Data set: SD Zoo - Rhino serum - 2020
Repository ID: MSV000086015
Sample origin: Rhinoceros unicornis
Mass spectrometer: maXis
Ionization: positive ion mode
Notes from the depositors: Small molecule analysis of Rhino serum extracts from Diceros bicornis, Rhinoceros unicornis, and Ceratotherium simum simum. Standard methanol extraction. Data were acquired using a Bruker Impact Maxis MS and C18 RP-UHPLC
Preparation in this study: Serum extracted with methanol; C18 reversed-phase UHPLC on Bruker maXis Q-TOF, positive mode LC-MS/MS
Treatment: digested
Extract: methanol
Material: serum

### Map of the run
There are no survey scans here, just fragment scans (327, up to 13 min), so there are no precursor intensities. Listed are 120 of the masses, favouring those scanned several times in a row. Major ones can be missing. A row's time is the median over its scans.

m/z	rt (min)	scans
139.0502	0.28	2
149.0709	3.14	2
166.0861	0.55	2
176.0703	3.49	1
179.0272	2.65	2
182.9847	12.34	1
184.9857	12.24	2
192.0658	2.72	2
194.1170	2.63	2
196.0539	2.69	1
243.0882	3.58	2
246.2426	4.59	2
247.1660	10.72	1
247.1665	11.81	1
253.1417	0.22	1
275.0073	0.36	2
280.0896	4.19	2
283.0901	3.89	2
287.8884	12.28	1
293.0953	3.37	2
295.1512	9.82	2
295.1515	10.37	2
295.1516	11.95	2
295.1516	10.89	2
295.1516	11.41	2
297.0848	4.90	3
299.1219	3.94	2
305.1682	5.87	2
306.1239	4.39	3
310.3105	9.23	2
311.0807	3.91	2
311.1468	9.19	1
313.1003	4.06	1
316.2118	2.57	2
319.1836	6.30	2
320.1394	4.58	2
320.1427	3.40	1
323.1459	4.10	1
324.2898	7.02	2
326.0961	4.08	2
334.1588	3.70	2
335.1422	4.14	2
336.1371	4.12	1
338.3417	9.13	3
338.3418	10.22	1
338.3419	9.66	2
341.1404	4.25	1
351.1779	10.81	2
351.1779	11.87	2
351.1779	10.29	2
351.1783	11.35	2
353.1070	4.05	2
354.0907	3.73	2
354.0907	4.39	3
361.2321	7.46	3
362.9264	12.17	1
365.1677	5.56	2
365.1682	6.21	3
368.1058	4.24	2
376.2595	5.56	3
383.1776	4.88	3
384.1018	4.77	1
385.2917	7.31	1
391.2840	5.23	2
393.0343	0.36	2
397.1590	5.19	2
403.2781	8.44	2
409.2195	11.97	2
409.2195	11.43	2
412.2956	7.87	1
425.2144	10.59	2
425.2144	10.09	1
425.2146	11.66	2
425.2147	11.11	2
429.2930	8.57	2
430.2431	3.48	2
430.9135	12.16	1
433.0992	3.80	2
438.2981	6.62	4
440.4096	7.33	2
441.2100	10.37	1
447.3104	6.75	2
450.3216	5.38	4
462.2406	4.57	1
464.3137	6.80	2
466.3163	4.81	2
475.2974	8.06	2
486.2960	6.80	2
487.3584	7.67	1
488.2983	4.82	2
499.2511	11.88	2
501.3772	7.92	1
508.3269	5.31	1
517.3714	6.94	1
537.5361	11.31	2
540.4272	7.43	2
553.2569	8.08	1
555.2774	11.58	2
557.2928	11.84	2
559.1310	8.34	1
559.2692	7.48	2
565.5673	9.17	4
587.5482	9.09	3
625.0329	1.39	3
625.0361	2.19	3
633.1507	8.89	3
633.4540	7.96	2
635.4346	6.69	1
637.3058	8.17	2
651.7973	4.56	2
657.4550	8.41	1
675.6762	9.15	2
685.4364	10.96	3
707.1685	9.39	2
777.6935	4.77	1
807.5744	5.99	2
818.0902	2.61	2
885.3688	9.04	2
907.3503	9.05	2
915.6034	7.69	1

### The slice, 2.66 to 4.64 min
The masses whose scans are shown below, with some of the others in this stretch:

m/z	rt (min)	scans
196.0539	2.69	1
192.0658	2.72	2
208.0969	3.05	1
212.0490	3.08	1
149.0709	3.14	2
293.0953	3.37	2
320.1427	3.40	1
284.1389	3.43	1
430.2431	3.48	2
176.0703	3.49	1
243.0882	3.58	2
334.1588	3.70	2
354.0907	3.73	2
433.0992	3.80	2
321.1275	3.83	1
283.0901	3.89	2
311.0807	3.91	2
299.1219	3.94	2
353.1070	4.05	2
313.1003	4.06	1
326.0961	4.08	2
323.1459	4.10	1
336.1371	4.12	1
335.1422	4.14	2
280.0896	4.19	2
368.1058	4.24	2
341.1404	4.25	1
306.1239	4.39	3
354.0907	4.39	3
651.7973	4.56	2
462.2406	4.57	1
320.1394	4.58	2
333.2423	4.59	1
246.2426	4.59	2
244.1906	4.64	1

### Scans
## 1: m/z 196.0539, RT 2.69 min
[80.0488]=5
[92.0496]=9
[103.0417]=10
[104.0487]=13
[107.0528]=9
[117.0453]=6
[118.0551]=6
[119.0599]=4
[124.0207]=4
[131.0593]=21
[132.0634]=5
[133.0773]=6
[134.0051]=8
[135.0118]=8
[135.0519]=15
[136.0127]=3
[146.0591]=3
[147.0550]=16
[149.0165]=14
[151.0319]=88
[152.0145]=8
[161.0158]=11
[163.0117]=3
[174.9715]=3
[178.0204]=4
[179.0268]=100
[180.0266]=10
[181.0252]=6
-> Ion formula probably C8H10N3OS+. This spectrum alone may not be enough to confirm it. (p = 0.82).
Annotated peaks: 80.0488: C5H6N+; 92.0496: C6H6N+; 103.0417: C7H5N+•; 104.0487: C7H6N+; 117.0453: C7H5N2+; 124.0207: C6H6NS+; 134.0051: C7H4NS+; 147.0550: C8H7N2O+; 149.0165: C7H5N2S+; 151.0319: C7H7N2S+; 179.0268: C8H7N2OS+

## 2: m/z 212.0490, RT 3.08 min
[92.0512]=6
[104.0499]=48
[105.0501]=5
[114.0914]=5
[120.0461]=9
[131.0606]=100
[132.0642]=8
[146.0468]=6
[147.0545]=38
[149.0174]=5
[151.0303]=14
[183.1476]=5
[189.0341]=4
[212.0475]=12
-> Ion formula probably C8H10N3O2S+. This spectrum alone may not be enough to confirm it. (p = 0.83).
Ranked candidates for C8H9N3O2S [M+H]+: Cc1ccc2nc(S(N)(=O)=O)[nH]c2c1 (in silico): 11%; 2-amino-1H-indole-3-sulfonamide, Nc1[nH]c2ccccc2c1S(N)(=O)=O: 5%; 4-methyl-1H-benzimidazole-2-sulfonamide, Cc1cccc2[nH]c(S(N)(=O)=O)nc12: 4%; other: 80%
Annotated peaks: 104.0499: C7H6N+; 131.0606: C8H7N2+; 147.0545: C8H7N2O+; 149.0174: C7H5N2S+; 212.0475: C8H10N3O2S+ precursor

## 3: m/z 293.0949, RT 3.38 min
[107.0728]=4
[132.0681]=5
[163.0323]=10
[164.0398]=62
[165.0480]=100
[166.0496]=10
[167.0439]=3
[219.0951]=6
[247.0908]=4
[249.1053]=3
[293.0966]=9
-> Ion C14H17N2O3S+, likely [M+H]+ of C14H16N2O3S; structure open. (p = 0.96). Class: Benzimidazoles.
Ranked candidates for C14H16N2O3S [M+H]+: Cc1ccc2nc(SCC3CCC(C(=O)O)O3)[nH]c2c1: 36%; other: 64%
Annotated peaks: 163.0323: C8H7N2S+; 164.0398: C8H8N2S+•; 165.0480: C8H9N2S+; 219.0951: C12H15N2S+; 293.0966: C14H17N2O3S+ precursor

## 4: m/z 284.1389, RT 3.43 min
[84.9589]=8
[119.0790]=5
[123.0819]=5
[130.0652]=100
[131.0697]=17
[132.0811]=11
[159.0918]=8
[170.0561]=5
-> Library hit: cyclo(L-Trp-L-Pro); C16H17N3O2; [M+H]+; O=C1NC(Cc2c[nH]c3ccccc23)C(=O)N2CCCC12.
Annotated peaks: 130.0652: C9H8N+ indolylmethyl (quinolinium); 132.0811: C9H10N+; 159.0918: C10H11N2+ tryptophan immonium

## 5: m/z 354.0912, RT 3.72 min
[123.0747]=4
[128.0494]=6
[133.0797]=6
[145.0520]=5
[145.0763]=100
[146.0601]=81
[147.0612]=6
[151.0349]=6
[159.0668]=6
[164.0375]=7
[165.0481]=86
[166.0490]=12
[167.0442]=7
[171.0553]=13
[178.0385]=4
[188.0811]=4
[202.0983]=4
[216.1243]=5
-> Fragments with one fitting formula: 159.0668 C8H7N4+, 145.0763 C9H9N2+, 128.0494 C9H6N+. No confident formula. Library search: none.

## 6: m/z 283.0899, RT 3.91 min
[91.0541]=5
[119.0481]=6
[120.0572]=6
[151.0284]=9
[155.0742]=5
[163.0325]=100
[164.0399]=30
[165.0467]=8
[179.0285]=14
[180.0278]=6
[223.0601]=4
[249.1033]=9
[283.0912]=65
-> Candidate ion formulas, none certain: C16H15N2OS+ 0.83. If right, neutral C16H14N2OS, [M+H]+. Under C16H15N2OS+: peaks explained: 249.1033 C16H13N2O+, 163.0325 C8H7N2S+, 91.0541 C7H7+. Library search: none.

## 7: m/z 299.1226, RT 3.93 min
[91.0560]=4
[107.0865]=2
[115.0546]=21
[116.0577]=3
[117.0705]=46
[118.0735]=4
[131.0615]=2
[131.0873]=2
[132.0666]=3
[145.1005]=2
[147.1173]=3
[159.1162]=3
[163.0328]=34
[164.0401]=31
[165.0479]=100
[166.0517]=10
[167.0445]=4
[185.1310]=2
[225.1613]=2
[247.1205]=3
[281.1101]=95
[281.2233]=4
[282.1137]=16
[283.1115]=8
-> [M+H]+ of C17H18N2OS; best candidate, uncertain: Cc1ccc2nc(SCC(C)(O)c3ccccc3)[nH]c2c1. (p = 0.64). Class: Benzimidazoles.
Ranked candidates for C17H18N2OS [M+H]+: Cc1ccc2nc(SCC(C)(O)c3ccccc3)[nH]c2c1: 64%; other: 36%
Annotated peaks: 115.0546: C9H7+; 117.0705: C9H9+; 163.0328: C8H7N2S+; 164.0401: C8H8N2S+•; 165.0479: C8H9N2S+; 281.1101: C17H17N2S+

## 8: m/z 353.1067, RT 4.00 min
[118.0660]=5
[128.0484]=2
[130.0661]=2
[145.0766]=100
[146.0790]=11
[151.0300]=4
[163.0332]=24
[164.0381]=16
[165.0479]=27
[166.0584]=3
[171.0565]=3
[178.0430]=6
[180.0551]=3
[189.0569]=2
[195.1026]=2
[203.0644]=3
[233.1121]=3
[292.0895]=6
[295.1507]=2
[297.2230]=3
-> Ion formula probably C18H17N4O2S+. (p = 0.73).
Annotated peaks: 118.0660: C8H8N+; 145.0766: C9H9N2+; 163.0332: C8H7N2S+; 165.0479: C8H9N2S+; 178.0430: C8H8N3S+; 292.0895: C17H14N3S+

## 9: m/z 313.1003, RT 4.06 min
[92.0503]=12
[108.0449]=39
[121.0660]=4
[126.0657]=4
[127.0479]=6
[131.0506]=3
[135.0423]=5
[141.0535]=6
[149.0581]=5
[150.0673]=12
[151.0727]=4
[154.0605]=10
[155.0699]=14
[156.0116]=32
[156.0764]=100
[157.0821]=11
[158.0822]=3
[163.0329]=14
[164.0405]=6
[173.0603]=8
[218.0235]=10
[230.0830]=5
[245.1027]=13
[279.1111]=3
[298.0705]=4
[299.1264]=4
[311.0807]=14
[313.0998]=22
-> Fragments with one fitting formula: 156.0764 C6H10N3O2+, 108.0449 C6H6NO+. No confident formula. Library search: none.

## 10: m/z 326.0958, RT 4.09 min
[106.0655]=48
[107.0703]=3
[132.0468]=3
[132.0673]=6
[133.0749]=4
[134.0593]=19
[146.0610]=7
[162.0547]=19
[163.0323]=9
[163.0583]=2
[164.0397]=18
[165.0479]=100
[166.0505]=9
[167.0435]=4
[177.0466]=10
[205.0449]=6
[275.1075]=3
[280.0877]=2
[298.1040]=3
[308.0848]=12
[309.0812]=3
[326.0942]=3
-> Ion C17H16N3O2S+, likely [M+H]+ of C17H15N3O2S; structure open. (p = 0.96).
Annotated peaks: 106.0655: C7H8N+; 134.0593: C8H8NO+; 146.0610: C9H8NO+; 162.0547: C9H8NO2+; 163.0323: C8H7N2S+; 164.0397: C8H8N2S+•; 165.0479: C8H9N2S+; 308.0848: C17H14N3OS+; 326.0942: C17H16N3O2S+ precursor

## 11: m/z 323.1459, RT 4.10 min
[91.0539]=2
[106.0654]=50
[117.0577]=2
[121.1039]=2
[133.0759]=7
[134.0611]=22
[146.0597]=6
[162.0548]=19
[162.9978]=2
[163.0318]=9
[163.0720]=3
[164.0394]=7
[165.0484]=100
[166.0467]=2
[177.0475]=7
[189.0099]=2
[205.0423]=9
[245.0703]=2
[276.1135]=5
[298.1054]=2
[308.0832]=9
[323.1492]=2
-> Fragments with one fitting formula: 133.0759 C8H9N2+, 106.0654 C7H8N+. Candidate ion formulas, none certain: C13H27N2O3S2+ 0.15. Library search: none.

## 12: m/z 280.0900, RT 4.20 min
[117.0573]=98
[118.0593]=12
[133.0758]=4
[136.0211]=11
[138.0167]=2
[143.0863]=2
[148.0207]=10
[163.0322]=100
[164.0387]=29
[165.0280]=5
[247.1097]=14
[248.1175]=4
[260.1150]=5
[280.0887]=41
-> Ion C16H14N3S+, likely [M+H]+ of C16H13N3S; structure open. (p = 0.96). Class: Thioethers.
Annotated peaks: 117.0573: C8H7N+•; 136.0211: C7H6NS+; 148.0207: C8H6NS+; 163.0322: C8H7N2S+; 247.1097: C16H13N3+•; 248.1175: C16H14N3+; 280.0887: C16H14N3S+ precursor

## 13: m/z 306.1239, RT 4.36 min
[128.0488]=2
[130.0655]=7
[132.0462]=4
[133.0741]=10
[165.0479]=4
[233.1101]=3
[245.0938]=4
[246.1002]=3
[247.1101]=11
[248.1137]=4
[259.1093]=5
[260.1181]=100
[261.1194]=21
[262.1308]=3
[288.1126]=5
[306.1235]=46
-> Losses from the precursor: CH2O2 to 260.1181. Fragments with one fitting formula: 130.0655 C9H8N+. Candidate ion formulas, none certain: C9H26NO6P2+ 0.13. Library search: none.

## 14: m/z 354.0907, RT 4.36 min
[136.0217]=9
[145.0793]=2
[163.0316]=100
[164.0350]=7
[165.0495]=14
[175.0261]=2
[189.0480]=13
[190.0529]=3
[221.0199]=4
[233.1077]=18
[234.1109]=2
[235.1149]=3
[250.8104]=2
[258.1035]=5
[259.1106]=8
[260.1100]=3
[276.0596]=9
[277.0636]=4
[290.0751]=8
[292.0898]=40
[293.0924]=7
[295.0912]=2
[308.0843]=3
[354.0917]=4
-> Ion formula probably C18H16N3O3S+. (p = 0.77).
Annotated peaks: 136.0217: C7H6NS+; 163.0316: C8H7N2S+; 189.0480: C10H9N2S+; 233.1077: C16H13N2+; 258.1035: C17H12N3+; 276.0596: C16H10N3S+; 290.0751: C17H12N3S+; 292.0898: C17H14N3S+; 354.0917: C18H16N3O3S+ precursor

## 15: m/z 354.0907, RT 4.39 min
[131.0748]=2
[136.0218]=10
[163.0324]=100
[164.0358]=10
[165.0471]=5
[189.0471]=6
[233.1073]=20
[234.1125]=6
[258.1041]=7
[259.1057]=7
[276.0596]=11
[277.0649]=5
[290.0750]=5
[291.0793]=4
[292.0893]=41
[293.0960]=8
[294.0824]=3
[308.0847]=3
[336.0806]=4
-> Ion formula probably C18H16N3O3S+. (p = 0.77).
Annotated peaks: 136.0218: C7H6NS+; 163.0324: C8H7N2S+; 233.1073: C16H13N2+; 276.0596: C16H10N3S+; 290.0750: C17H12N3S+; 292.0893: C17H14N3S+

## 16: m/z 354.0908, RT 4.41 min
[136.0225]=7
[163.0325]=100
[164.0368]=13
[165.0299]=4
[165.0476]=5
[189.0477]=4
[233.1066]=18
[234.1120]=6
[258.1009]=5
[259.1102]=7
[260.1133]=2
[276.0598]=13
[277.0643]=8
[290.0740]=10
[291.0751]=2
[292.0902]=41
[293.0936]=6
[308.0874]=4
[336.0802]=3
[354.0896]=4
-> Ion formula probably C18H16N3O3S+. (p = 0.77).
Annotated peaks: 136.0225: C7H6NS+; 163.0325: C8H7N2S+; 165.0476: C8H9N2S+; 233.1066: C16H13N2+; 276.0598: C16H10N3S+; 277.0643: C13H13N2O3S+; 290.0740: C17H12N3S+; 292.0902: C17H14N3S+; 354.0896: C18H16N3O3S+ precursor

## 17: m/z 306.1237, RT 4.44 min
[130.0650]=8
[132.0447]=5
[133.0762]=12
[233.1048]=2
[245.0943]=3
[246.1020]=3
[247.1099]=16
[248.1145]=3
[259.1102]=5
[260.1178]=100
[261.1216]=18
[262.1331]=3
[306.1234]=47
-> Ion C18H16N3O2+, likely [M+H]+ of C18H15N3O2; structure open. (p = 0.99).
Annotated peaks: 130.0650: C9H8N+; 132.0447: C8H6NO+; 133.0762: C8H9N2+; 247.1099: C16H13N3+•; 260.1178: C17H14N3+; 306.1234: C18H16N3O2+ precursor

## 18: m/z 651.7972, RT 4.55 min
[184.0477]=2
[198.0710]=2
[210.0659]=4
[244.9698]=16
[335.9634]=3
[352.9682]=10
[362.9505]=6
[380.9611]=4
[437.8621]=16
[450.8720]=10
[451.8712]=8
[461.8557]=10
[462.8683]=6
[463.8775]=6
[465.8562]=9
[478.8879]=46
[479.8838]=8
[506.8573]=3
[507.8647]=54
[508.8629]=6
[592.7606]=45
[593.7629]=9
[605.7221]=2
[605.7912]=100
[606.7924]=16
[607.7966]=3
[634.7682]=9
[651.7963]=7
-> Likely inorganic or metal-containing ion. (p = 0.80)

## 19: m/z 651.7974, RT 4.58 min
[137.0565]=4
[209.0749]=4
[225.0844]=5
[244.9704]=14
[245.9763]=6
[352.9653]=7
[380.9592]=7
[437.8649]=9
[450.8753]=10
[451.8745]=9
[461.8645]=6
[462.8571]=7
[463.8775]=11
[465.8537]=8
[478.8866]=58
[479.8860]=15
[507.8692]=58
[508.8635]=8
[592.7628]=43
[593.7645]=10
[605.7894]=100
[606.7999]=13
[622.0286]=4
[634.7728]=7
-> Likely inorganic or metal-containing ion. (p = 0.80)

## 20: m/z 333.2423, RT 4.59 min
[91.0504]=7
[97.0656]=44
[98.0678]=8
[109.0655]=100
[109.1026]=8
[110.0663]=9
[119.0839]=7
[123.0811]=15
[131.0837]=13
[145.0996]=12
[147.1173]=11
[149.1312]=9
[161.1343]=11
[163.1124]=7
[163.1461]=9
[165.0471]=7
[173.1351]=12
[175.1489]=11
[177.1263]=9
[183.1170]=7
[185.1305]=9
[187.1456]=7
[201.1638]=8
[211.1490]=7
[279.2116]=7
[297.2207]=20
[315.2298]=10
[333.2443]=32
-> Ion formula probably C21H33O3+. This spectrum alone may not be enough to confirm it. (p = 0.66).
Annotated peaks: 97.0656: C6H9O+; 109.0655: C7H9O+; 123.0811: C8H11O+; 147.1173: C11H15+; 163.1124: C11H15O+; 175.1489: C13H19+; 183.1170: C14H15+; 201.1638: C15H21+; 279.2116: C21H27+; 297.2207: C21H29O+; 333.2443: C21H33O3+ precursor

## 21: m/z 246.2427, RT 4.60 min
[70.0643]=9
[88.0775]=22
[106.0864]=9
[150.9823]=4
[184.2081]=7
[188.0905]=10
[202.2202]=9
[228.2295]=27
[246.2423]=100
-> The ion is C14H32NO2+. A better scan would help confirm this.

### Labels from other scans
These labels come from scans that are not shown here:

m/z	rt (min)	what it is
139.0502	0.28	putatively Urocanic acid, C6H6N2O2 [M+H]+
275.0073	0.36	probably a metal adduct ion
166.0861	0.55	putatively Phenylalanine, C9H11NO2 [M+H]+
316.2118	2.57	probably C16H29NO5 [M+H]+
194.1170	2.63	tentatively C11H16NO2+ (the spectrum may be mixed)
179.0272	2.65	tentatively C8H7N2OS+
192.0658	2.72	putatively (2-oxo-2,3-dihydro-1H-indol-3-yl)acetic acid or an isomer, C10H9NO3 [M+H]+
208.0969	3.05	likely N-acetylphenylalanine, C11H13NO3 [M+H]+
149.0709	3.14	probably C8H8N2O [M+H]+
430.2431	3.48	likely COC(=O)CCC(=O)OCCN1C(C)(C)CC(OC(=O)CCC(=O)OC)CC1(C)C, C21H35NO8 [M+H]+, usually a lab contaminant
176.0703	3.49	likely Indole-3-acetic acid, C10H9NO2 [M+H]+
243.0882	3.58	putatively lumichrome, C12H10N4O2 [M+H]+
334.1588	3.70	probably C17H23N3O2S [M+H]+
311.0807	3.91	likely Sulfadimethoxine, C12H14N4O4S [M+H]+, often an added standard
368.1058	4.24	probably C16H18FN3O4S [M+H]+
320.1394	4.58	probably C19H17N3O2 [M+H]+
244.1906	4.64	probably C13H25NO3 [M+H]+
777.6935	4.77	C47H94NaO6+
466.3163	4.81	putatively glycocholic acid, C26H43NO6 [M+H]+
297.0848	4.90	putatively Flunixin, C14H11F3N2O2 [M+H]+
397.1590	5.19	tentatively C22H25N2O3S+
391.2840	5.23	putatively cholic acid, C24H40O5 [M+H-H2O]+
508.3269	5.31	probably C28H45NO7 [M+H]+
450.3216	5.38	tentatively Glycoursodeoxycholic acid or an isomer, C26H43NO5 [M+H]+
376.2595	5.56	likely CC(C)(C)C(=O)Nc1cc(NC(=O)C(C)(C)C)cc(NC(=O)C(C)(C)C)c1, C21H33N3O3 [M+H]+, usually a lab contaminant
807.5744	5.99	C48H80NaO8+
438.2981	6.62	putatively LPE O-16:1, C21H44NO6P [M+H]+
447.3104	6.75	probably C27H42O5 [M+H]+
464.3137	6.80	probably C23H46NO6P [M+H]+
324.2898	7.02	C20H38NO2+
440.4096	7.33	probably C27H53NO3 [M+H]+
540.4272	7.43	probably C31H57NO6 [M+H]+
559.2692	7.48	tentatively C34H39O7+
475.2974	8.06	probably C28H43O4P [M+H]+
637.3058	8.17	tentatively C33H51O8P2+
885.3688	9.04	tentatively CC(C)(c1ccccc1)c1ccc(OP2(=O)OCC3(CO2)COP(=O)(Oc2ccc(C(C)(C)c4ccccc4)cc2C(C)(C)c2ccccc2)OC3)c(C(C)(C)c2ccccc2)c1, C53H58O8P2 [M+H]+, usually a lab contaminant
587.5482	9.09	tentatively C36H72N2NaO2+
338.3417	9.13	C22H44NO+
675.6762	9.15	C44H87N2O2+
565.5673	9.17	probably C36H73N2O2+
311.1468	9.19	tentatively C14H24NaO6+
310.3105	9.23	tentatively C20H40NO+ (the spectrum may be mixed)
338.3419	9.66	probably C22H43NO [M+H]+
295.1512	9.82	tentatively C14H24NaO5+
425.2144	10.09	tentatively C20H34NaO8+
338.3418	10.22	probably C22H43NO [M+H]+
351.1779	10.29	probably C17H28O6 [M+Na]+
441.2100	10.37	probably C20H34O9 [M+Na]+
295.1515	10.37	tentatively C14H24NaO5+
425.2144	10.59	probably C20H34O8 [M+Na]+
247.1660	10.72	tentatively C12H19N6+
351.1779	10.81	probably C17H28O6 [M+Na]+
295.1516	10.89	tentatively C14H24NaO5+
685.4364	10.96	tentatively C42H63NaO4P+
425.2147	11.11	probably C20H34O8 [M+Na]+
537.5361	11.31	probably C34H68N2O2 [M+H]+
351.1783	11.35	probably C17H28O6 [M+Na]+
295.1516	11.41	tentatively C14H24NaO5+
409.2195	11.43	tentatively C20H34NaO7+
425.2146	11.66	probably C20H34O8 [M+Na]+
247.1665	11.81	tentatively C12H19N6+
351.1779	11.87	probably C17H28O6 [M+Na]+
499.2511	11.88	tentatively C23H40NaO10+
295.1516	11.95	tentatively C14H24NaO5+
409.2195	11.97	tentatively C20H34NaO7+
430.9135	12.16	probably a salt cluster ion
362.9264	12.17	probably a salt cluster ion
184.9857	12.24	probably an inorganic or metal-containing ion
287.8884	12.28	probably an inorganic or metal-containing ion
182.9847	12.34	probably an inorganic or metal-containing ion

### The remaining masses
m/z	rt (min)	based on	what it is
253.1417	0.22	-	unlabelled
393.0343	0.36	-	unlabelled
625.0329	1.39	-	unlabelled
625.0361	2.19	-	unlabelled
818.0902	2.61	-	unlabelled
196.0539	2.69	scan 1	tentatively C8H10N3OS+
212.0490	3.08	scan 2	tentatively C8H10N3O2S+
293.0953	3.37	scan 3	probably C14H16N2O3S [M+H]+
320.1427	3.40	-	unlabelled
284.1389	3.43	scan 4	putatively cyclo(L-Trp-L-Pro), C16H17N3O2 [M+H]+
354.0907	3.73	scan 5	unlabelled
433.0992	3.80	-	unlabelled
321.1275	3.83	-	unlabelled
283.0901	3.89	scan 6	unlabelled
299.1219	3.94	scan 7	tentatively Cc1ccc2nc(SCC(C)(O)c3ccccc3)[nH]c2c1, C17H18N2OS [M+H]+
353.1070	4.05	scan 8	tentatively C18H17N4O2S+
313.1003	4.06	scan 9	unlabelled
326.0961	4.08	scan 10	probably C17H15N3O2S [M+H]+
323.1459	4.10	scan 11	unlabelled
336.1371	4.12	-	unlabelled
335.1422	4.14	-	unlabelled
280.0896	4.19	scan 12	probably C16H13N3S [M+H]+
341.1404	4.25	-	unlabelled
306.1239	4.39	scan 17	probably C18H15N3O2 [M+H]+
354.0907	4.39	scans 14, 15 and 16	tentatively C18H16N3O3S+
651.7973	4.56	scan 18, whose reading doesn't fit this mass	unlabelled
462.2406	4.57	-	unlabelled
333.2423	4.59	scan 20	tentatively C21H33O3+
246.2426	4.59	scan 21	probably C14H32NO2+
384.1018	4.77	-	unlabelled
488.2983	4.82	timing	probably [M+Na]+ of the molecule that gives 466.3163 (putatively glycocholic acid)
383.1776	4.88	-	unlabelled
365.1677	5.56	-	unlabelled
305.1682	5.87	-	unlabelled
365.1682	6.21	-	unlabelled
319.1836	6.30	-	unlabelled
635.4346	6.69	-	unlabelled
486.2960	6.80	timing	probably [M+Na]+ of the molecule that gives 464.3137 (C23H46NO6P)
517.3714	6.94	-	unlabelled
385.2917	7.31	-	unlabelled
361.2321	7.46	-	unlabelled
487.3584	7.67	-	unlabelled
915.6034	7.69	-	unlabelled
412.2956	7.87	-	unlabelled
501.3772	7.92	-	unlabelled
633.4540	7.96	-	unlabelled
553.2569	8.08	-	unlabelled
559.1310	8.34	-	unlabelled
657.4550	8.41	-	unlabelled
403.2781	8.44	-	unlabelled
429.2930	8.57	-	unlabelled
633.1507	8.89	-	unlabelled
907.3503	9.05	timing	probably [M+Na]+ of the molecule that gives 885.3688 (C53H58O8P2), usually a lab contaminant
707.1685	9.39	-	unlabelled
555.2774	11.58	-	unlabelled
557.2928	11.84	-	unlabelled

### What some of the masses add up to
- At 4.81 min, 2 masses probably come from one molecule, putatively glycocholic acid (C26H43NO6): 466.3163 [M+H]+ and 488.2983 [M+Na]+.
- At 6.80 min, 2 masses probably come from one molecule, C23H46NO6P: 464.3137 [M+H]+ and 486.2960 [M+Na]+.
- At 9.04 min, 2 masses probably come from one molecule, tentatively CC(C)(c1ccccc1)c1ccc(OP2(=O)OCC3(CO2)COP(=O)(Oc2ccc(C(C)(C)c4ccccc4)cc2C(C)(C)c2ccccc2)OC3)c(C(C)(C)c2ccccc2)c1 (C53H58O8P2), usually a lab contaminant: 885.3688 [M+H]+ and 907.3503 [M+Na]+.